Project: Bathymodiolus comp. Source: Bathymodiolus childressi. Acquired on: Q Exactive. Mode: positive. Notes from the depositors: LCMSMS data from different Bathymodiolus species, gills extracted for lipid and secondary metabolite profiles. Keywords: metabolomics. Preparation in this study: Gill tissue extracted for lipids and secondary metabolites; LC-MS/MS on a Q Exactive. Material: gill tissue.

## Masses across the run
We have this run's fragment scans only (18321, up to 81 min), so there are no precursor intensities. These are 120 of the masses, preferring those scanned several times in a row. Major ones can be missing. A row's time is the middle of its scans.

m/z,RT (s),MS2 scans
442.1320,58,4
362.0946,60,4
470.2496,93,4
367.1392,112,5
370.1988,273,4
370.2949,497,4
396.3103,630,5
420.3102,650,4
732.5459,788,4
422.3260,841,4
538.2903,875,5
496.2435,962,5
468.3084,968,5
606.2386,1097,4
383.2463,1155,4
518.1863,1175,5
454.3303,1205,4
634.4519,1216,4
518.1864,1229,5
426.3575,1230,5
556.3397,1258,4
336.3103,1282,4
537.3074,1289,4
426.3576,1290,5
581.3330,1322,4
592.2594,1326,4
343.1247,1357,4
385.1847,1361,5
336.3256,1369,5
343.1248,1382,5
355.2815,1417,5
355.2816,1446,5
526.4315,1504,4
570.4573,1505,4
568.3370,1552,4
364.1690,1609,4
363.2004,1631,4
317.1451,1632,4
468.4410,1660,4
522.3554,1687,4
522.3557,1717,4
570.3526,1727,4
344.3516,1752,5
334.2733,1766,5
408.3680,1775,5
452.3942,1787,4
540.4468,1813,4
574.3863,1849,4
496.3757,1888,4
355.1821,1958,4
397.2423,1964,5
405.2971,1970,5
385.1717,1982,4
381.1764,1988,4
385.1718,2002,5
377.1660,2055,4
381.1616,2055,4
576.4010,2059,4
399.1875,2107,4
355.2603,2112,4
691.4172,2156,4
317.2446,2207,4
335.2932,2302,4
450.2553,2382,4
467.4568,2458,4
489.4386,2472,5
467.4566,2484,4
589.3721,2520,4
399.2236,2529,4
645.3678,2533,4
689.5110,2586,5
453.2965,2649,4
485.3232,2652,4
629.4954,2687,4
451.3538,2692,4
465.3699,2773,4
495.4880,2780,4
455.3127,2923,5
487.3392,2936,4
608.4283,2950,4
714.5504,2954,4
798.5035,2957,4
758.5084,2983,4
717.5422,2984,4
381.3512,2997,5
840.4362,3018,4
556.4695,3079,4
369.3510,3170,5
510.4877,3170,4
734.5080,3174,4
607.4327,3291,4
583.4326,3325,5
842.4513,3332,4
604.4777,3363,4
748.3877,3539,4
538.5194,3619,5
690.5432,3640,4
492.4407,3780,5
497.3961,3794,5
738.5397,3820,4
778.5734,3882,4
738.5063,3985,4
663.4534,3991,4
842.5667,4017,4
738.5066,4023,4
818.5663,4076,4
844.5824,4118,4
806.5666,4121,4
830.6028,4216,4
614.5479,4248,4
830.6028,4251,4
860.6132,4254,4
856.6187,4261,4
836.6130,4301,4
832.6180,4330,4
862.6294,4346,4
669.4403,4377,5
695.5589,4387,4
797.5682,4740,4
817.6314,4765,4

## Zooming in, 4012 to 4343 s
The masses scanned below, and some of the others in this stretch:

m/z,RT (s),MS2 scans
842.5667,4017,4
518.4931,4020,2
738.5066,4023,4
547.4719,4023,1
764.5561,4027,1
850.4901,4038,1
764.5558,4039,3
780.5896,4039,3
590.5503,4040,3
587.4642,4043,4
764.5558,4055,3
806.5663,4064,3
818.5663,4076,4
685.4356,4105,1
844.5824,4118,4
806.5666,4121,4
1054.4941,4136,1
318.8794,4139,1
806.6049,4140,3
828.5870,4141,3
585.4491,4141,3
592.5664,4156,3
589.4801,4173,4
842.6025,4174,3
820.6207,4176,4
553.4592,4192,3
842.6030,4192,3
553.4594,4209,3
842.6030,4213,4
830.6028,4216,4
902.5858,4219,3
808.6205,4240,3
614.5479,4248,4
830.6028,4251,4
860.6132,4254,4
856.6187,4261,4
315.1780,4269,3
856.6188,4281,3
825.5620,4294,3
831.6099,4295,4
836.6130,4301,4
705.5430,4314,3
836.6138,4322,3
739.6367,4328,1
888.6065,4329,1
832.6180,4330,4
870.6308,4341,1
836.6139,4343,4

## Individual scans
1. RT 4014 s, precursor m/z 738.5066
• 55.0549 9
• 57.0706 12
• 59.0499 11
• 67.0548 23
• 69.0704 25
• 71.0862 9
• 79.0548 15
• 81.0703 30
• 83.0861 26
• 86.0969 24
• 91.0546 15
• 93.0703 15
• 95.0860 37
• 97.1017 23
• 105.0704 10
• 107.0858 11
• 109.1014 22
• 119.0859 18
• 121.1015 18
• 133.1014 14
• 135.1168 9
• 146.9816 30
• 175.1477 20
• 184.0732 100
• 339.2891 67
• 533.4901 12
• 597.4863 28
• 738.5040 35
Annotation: Composition C41H73NO8P+; not identified further. Estimated probability 0.93.
Annotated peaks:
  m/z 738.5040 C41H73NO8P+ (precursor)
  m/z 339.2891 C21H39O3+
  m/z 184.0732 C5H15NO4P+
  m/z 175.1477 C13H19+
  m/z 135.1168 C10H15+
  m/z 133.1014 C10H13+
  m/z 121.1015 C9H13+
  m/z 119.0859 C9H11+
  m/z 109.1014 C8H13+
  m/z 107.0858 C8H11+
  m/z 105.0704 C8H9+
  m/z 97.1017 C7H13+
  m/z 95.0860 C7H11+
  m/z 93.0703 C7H9+
  m/z 91.0546 C7H7+
  m/z 86.0969 C5H12N+
  m/z 83.0861 C6H11+
  m/z 81.0703 C6H9+
  m/z 79.0548 C6H7+
  m/z 71.0862 C5H11+
  m/z 69.0704 C5H9+
  m/z 67.0548 C5H7+
  m/z 59.0499 C3H7O+
  m/z 57.0706 C4H9+
  m/z 55.0549 C4H7+

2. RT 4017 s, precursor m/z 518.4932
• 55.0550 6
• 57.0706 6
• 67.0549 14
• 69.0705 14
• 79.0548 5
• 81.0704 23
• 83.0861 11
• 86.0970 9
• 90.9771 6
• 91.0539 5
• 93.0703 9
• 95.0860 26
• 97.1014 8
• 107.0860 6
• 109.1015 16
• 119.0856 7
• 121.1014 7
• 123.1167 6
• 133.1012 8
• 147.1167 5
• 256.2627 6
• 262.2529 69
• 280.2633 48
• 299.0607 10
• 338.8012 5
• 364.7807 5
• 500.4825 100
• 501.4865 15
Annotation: Composition C34H64NO2+; not identified further. Estimated probability 0.93.
Annotated peaks:
  m/z 500.4825 C34H62NO+
  m/z 280.2633 C18H34NO+
  m/z 262.2529 C18H32N+
  m/z 147.1167 C11H15+
  m/z 133.1012 C10H13+
  m/z 123.1167 C9H15+
  m/z 121.1014 C9H13+
  m/z 119.0856 C9H11+
  m/z 109.1015 C8H13+
  m/z 107.0860 C8H11+
  m/z 97.1014 C7H13+
  m/z 95.0860 C7H11+
  m/z 93.0703 C7H9+
  m/z 91.0539 C7H7+
  m/z 86.0970 C5H12N+
  m/z 83.0861 C6H11+
  m/z 81.0704 C6H9+
  m/z 79.0548 C6H7+
  m/z 69.0705 C5H9+
  m/z 67.0549 C5H7+
  m/z 57.0706 C4H9+
  m/z 55.0550 C4H7+

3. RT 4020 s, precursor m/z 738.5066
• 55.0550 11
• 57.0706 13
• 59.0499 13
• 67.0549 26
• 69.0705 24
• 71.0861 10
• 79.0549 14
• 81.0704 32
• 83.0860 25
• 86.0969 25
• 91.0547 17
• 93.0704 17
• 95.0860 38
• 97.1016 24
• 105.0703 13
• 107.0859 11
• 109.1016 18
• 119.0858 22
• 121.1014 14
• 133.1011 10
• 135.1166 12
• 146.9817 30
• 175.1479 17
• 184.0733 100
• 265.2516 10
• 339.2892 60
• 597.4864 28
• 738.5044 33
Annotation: Composition C41H73NO8P+; not identified further. Estimated probability 0.93.
Annotated peaks:
  m/z 738.5044 C41H73NO8P+ (precursor)
  m/z 339.2892 C21H39O3+
  m/z 184.0733 C5H15NO4P+
  m/z 175.1479 C13H19+
  m/z 135.1166 C10H15+
  m/z 133.1011 C10H13+
  m/z 121.1014 C9H13+
  m/z 119.0858 C9H11+
  m/z 109.1016 C8H13+
  m/z 107.0859 C8H11+
  m/z 105.0703 C8H9+
  m/z 97.1016 C7H13+
  m/z 95.0860 C7H11+
  m/z 93.0704 C7H9+
  m/z 91.0547 C7H7+
  m/z 86.0969 C5H12N+
  m/z 83.0860 C6H11+
  m/z 81.0704 C6H9+
  m/z 79.0549 C6H7+
  m/z 71.0861 C5H11+
  m/z 69.0705 C5H9+
  m/z 67.0549 C5H7+
  m/z 59.0499 C3H7O+
  m/z 57.0706 C4H9+
  m/z 55.0550 C4H7+

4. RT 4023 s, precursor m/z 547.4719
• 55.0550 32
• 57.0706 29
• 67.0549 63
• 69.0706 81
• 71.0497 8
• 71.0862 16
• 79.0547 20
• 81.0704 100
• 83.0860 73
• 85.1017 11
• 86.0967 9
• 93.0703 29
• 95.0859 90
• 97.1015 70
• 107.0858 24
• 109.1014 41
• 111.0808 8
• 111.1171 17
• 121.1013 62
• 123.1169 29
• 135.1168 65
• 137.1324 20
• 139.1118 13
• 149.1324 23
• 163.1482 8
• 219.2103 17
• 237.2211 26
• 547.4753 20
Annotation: Composition C35H63O4+; not identified further. Estimated probability 0.99.
Annotated peaks:
  m/z 547.4753 C35H63O4+ (precursor)
  m/z 237.2211 C16H29O+
  m/z 163.1482 C12H19+
  m/z 149.1324 C11H17+
  m/z 139.1118 C9H15O+
  m/z 137.1324 C10H17+
  m/z 135.1168 C10H15+
  m/z 123.1169 C9H15+
  m/z 121.1013 C9H13+
  m/z 111.1171 C8H15+
  m/z 111.0808 C7H11O+
  m/z 109.1014 C8H13+
  m/z 107.0858 C8H11+
  m/z 97.1015 C7H13+
  m/z 95.0859 C7H11+
  m/z 93.0703 C7H9+
  m/z 85.1017 C6H13+
  m/z 83.0860 C6H11+
  m/z 81.0704 C6H9+
  m/z 79.0547 C6H7+
  m/z 71.0862 C5H11+
  m/z 71.0497 C4H7O+
  m/z 69.0706 C5H9+
  m/z 67.0549 C5H7+
  m/z 57.0706 C4H9+
  m/z 55.0550 C4H7+

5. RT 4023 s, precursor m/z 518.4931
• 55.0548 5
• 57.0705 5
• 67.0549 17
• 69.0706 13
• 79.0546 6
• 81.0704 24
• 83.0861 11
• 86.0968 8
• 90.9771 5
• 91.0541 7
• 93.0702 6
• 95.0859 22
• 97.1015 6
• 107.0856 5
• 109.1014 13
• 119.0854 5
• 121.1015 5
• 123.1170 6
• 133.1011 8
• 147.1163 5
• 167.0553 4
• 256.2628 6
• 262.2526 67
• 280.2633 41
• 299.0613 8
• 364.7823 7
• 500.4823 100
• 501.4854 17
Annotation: C34H64NO2+; most likely C34H65NO3 as [M+H-H2O]+. No structure assigned. Estimated probability 0.93.
Annotated peaks:
  m/z 500.4823 C34H62NO+
  m/z 280.2633 C18H34NO+
  m/z 147.1163 C11H15+
  m/z 133.1011 C10H13+
  m/z 123.1170 C9H15+
  m/z 121.1015 C9H13+
  m/z 119.0854 C9H11+
  m/z 109.1014 C8H13+
  m/z 107.0856 C8H11+
  m/z 97.1015 C7H13+
  m/z 95.0859 C7H11+
  m/z 93.0702 C7H9+
  m/z 91.0541 C7H7+
  m/z 86.0968 C5H12N+
  m/z 83.0861 C6H11+
  m/z 81.0704 C6H9+
  m/z 79.0546 C6H7+
  m/z 69.0706 C5H9+
  m/z 67.0549 C5H7+
  m/z 57.0705 C4H9+
  m/z 55.0548 C4H7+

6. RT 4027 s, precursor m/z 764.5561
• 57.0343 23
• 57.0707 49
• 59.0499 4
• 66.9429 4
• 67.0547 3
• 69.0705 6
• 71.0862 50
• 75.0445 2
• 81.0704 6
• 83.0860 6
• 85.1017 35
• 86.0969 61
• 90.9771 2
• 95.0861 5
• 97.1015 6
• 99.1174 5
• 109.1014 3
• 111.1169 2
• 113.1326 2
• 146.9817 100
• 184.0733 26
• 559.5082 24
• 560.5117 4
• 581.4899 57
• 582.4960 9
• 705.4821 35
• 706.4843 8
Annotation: Composition C42H80NNaO7P+; not identified further. Estimated probability 0.98. Class: Glycerophospholipids.
Annotated peaks:
  m/z 581.4899 C37H66NaO3+
  m/z 146.9817 C2H5NaO4P+
  m/z 99.1174 C7H15+
  m/z 97.1015 C7H13+
  m/z 95.0861 C7H11+
  m/z 86.0969 C5H12N+
  m/z 85.1017 C6H13+
  m/z 83.0860 C6H11+
  m/z 81.0704 C6H9+
  m/z 71.0862 C5H11+
  m/z 69.0705 C5H9+
  m/z 57.0707 C4H9+
  m/z 57.0343 C3H5O+

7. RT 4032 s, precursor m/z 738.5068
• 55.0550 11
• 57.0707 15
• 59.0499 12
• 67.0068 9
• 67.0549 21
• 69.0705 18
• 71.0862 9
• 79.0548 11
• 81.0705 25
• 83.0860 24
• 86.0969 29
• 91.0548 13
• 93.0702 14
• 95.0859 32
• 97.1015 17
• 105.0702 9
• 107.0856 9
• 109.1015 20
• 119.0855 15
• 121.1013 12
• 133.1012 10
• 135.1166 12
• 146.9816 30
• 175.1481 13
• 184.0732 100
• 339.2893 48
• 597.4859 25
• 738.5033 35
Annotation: Composition C41H73NO8P+; not identified further. Estimated probability 0.93. Class: Glycerophospholipids.
Annotated peaks:
  m/z 738.5033 C41H73NO8P+ (precursor)
  m/z 339.2893 C21H39O3+
  m/z 184.0732 C5H15NO4P+
  m/z 175.1481 C13H19+
  m/z 135.1166 C10H15+
  m/z 133.1012 C10H13+
  m/z 121.1013 C9H13+
  m/z 119.0855 C9H11+
  m/z 109.1015 C8H13+
  m/z 107.0856 C8H11+
  m/z 105.0702 C8H9+
  m/z 97.1015 C7H13+
  m/z 95.0859 C7H11+
  m/z 93.0702 C7H9+
  m/z 91.0548 C7H7+
  m/z 86.0969 C5H12N+
  m/z 83.0860 C6H11+
  m/z 81.0705 C6H9+
  m/z 79.0548 C6H7+
  m/z 71.0862 C5H11+
  m/z 69.0705 C5H9+
  m/z 67.0549 C5H7+
  m/z 59.0499 C3H7O+
  m/z 57.0707 C4H9+
  m/z 55.0550 C4H7+

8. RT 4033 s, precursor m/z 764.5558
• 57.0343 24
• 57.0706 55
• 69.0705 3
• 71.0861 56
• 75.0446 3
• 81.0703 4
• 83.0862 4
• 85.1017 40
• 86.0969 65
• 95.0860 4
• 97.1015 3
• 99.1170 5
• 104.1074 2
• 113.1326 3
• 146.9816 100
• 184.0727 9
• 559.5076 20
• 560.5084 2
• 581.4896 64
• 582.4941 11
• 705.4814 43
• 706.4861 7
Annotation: Lipid PC O-34:3 (C42H80NO7P, [M+Na]+); chains and positions are not fixed. Estimated probability 0.94.
Annotated peaks:
  m/z 559.5076 C35H68NaO3+
  m/z 146.9816 C2H5NaO4P+
  m/z 99.1170 C7H15+
  m/z 86.0969 C5H12N+
  m/z 85.1017 C6H13+
  m/z 83.0862 C6H11+
  m/z 71.0861 C5H11+
  m/z 57.0706 C4H9+
  m/z 57.0343 C3H5O+

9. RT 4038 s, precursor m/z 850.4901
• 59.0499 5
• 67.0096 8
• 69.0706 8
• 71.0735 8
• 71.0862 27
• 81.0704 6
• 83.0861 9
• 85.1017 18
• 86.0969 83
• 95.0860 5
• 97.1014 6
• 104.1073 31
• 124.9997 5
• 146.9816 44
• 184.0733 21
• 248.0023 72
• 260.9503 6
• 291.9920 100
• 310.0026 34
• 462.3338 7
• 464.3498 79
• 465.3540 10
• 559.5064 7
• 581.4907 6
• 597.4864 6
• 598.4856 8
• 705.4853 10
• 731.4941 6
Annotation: By mass alone: 104.1073 C5H14NO+, 97.1014 C7H13+, 86.0969 C5H12N+, 85.1017 C6H13+, 83.0861 C6H11+, 81.0704 C6H9+, 71.0862 C5H11+, 69.0706 C5H9+. No confident formula. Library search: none.

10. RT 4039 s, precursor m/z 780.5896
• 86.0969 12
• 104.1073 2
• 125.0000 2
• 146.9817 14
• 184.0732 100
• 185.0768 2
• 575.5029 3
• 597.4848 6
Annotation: C45H83NO7P+; most likely C45H82NO7P as [M+H]+. No structure assigned. Estimated probability 0.94. Class: Glycerophospholipids.
Annotated peaks:
  m/z 597.4848 C32H70O7P+
  m/z 184.0732 C5H15NO4P+
  m/z 86.0969 C5H12N+

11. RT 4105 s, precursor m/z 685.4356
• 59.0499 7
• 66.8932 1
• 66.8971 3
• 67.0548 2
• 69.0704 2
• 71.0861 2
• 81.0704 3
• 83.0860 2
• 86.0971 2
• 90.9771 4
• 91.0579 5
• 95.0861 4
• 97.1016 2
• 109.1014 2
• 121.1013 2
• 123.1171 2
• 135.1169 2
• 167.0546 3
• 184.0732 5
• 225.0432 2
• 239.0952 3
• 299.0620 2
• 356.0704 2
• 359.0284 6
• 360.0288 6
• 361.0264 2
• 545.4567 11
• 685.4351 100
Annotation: By mass alone: 135.1169 C10H15+, 123.1171 C9H15+, 121.1013 C9H13+, 109.1014 C8H13+, 97.1016 C7H13+, 95.0861 C7H11+, 86.0971 C5H12N+, 83.0860 C6H11+, 81.0704 C6H9+, 71.0861 C5H11+, 69.0704 C5H9+, 67.0548 C5H7+. No confident formula. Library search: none.

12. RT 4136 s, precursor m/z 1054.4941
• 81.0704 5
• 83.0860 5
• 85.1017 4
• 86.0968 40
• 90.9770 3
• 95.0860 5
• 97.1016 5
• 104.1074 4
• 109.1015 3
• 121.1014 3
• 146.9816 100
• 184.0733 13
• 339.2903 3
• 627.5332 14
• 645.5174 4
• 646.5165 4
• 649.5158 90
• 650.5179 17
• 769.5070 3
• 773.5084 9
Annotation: By mass alone: 86.0968 C5H12N+, 83.0860 C6H11+. No confident formula. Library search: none.

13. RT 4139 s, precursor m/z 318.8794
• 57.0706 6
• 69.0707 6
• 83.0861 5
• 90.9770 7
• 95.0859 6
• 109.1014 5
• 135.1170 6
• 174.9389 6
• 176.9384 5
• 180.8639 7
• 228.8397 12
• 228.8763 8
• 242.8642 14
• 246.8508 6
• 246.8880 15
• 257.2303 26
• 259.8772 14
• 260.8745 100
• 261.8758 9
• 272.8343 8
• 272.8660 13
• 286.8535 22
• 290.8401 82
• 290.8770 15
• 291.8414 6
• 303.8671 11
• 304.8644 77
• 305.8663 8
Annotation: Reads as inorganic or metal-containing ion. Estimated probability 0.80.

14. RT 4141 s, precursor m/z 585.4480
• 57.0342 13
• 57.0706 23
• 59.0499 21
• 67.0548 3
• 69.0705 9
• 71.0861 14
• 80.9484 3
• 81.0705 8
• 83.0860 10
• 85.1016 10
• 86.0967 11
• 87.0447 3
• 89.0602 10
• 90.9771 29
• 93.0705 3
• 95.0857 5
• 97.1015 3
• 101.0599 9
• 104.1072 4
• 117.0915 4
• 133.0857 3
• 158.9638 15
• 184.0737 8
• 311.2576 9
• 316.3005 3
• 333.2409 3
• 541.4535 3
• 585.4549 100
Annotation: By mass alone: 117.0915 C6H13O2+, 104.1072 C5H14NO+, 101.0599 C5H9O2+, 97.1015 C7H13+, 95.0857 C7H11+, 93.0705 C7H9+, 89.0602 C4H9O2+, 87.0447 C4H7O2+, 86.0967 C5H12N+, 85.1016 C6H13+, 83.0860 C6H11+, 81.0705 C6H9+, 71.0861 C5H11+, 69.0705 C5H9+, 67.0548 C5H7+, 57.0706 C4H9+, 57.0342 C3H5O+. No confident formula. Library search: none.

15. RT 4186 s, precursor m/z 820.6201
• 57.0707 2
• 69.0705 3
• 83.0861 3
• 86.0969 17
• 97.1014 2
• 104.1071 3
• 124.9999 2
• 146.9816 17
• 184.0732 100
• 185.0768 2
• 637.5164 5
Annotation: Likely the lipid PC O-40:6 (C48H86NO7P, [M+H]+). Estimated probability 0.74.
Annotated peaks:
  m/z 637.5164 C35H74O7P+
  m/z 184.0732 C5H15NO4P+
  m/z 86.0969 C5H12N+

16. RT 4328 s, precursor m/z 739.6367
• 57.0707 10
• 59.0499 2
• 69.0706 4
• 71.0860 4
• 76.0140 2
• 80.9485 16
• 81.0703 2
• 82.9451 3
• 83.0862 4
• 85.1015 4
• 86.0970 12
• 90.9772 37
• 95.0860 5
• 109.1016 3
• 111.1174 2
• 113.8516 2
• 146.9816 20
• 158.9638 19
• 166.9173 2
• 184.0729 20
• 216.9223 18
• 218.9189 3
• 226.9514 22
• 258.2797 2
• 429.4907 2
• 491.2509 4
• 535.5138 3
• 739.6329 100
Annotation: By mass alone: 111.1174 C8H15+, 109.1016 C8H13+, 95.0860 C7H11+, 86.0970 C5H12N+, 85.1015 C6H13+, 83.0862 C6H11+, 81.0703 C6H9+, 71.0860 C5H11+, 69.0706 C5H9+, 59.0499 C3H7O+. No confident formula. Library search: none.

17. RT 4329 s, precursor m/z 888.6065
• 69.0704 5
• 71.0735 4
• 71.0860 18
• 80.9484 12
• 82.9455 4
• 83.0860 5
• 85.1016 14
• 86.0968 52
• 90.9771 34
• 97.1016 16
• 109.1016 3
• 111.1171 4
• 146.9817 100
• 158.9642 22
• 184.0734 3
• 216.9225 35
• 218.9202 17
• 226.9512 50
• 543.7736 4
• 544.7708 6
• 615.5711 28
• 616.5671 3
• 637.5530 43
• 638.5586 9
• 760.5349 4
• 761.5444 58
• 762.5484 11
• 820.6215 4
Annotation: By mass alone: 97.1016 C7H13+, 86.0968 C5H12N+, 85.1016 C6H13+, 71.0860 C5H11+. No confident formula. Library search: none.

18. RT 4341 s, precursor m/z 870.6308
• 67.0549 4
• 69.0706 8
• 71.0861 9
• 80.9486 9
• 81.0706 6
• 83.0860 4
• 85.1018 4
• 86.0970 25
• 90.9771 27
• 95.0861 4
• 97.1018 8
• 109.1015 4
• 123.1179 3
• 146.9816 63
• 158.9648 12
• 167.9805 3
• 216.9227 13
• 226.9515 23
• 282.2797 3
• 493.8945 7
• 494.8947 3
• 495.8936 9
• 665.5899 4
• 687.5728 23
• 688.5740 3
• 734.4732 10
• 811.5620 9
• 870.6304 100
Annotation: Neutral losses: C3H9N to 811.5620. By mass alone: 109.1015 C8H13+, 97.1018 C7H13+, 95.0861 C7H11+, 86.0970 C5H12N+, 85.1018 C6H13+, 83.0860 C6H11+, 81.0706 C6H9+, 71.0861 C5H11+, 69.0706 C5H9+, 67.0549 C5H7+. No confident formula. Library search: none.

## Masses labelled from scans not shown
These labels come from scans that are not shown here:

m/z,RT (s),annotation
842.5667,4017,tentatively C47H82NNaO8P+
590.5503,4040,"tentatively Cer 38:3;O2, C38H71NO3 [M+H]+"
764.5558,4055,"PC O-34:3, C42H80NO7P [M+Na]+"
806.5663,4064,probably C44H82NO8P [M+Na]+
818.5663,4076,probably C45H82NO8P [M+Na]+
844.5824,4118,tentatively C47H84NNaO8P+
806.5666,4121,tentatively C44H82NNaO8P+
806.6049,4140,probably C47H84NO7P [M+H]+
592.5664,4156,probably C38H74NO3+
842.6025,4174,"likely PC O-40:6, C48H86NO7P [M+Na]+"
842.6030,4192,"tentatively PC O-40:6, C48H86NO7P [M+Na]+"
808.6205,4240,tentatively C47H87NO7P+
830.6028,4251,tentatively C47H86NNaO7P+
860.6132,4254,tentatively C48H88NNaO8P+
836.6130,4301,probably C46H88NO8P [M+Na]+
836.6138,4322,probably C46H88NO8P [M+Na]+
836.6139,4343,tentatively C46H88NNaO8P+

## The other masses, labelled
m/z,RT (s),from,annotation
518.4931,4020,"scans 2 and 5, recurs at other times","probably C34H65NO3 [M+H-H2O]+ (perhaps background, or a peak's tail)"
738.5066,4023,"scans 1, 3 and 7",C41H73NO8P+
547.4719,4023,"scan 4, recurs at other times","C35H63O4+ (perhaps background, or a peak's tail)"
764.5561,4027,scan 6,C42H80NNaO7P+
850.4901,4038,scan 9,unassigned
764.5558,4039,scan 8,"PC O-34:3, C42H80NO7P [M+Na]+"
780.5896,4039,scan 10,probably C45H82NO7P [M+H]+
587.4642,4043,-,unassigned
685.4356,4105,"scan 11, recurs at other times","unassigned (perhaps background, or a peak's tail)"
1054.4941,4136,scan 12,unassigned
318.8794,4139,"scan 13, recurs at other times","probably an inorganic or metal-containing ion (perhaps background, or a peak's tail)"
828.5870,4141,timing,probably [M+Na]+ of the molecule that gives 806.6049 (C47H84NO7P)
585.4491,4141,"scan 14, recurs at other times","unassigned (perhaps background, or a peak's tail)"
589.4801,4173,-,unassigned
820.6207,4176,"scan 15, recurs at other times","likely PC O-40:6, C48H86NO7P [M+H]+ (perhaps background, or a peak's tail)"
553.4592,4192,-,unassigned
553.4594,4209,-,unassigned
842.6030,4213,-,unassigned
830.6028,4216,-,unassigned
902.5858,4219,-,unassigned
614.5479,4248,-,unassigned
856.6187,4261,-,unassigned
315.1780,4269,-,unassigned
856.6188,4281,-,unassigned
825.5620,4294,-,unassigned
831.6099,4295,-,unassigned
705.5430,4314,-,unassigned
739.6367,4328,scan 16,unassigned
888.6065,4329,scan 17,unassigned
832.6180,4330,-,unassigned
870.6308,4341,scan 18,unassigned

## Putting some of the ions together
- At 4140 s, 2 masses probably come from one molecule, C47H84NO7P: 806.6049 [M+H]+ and 828.5870 [M+Na]+.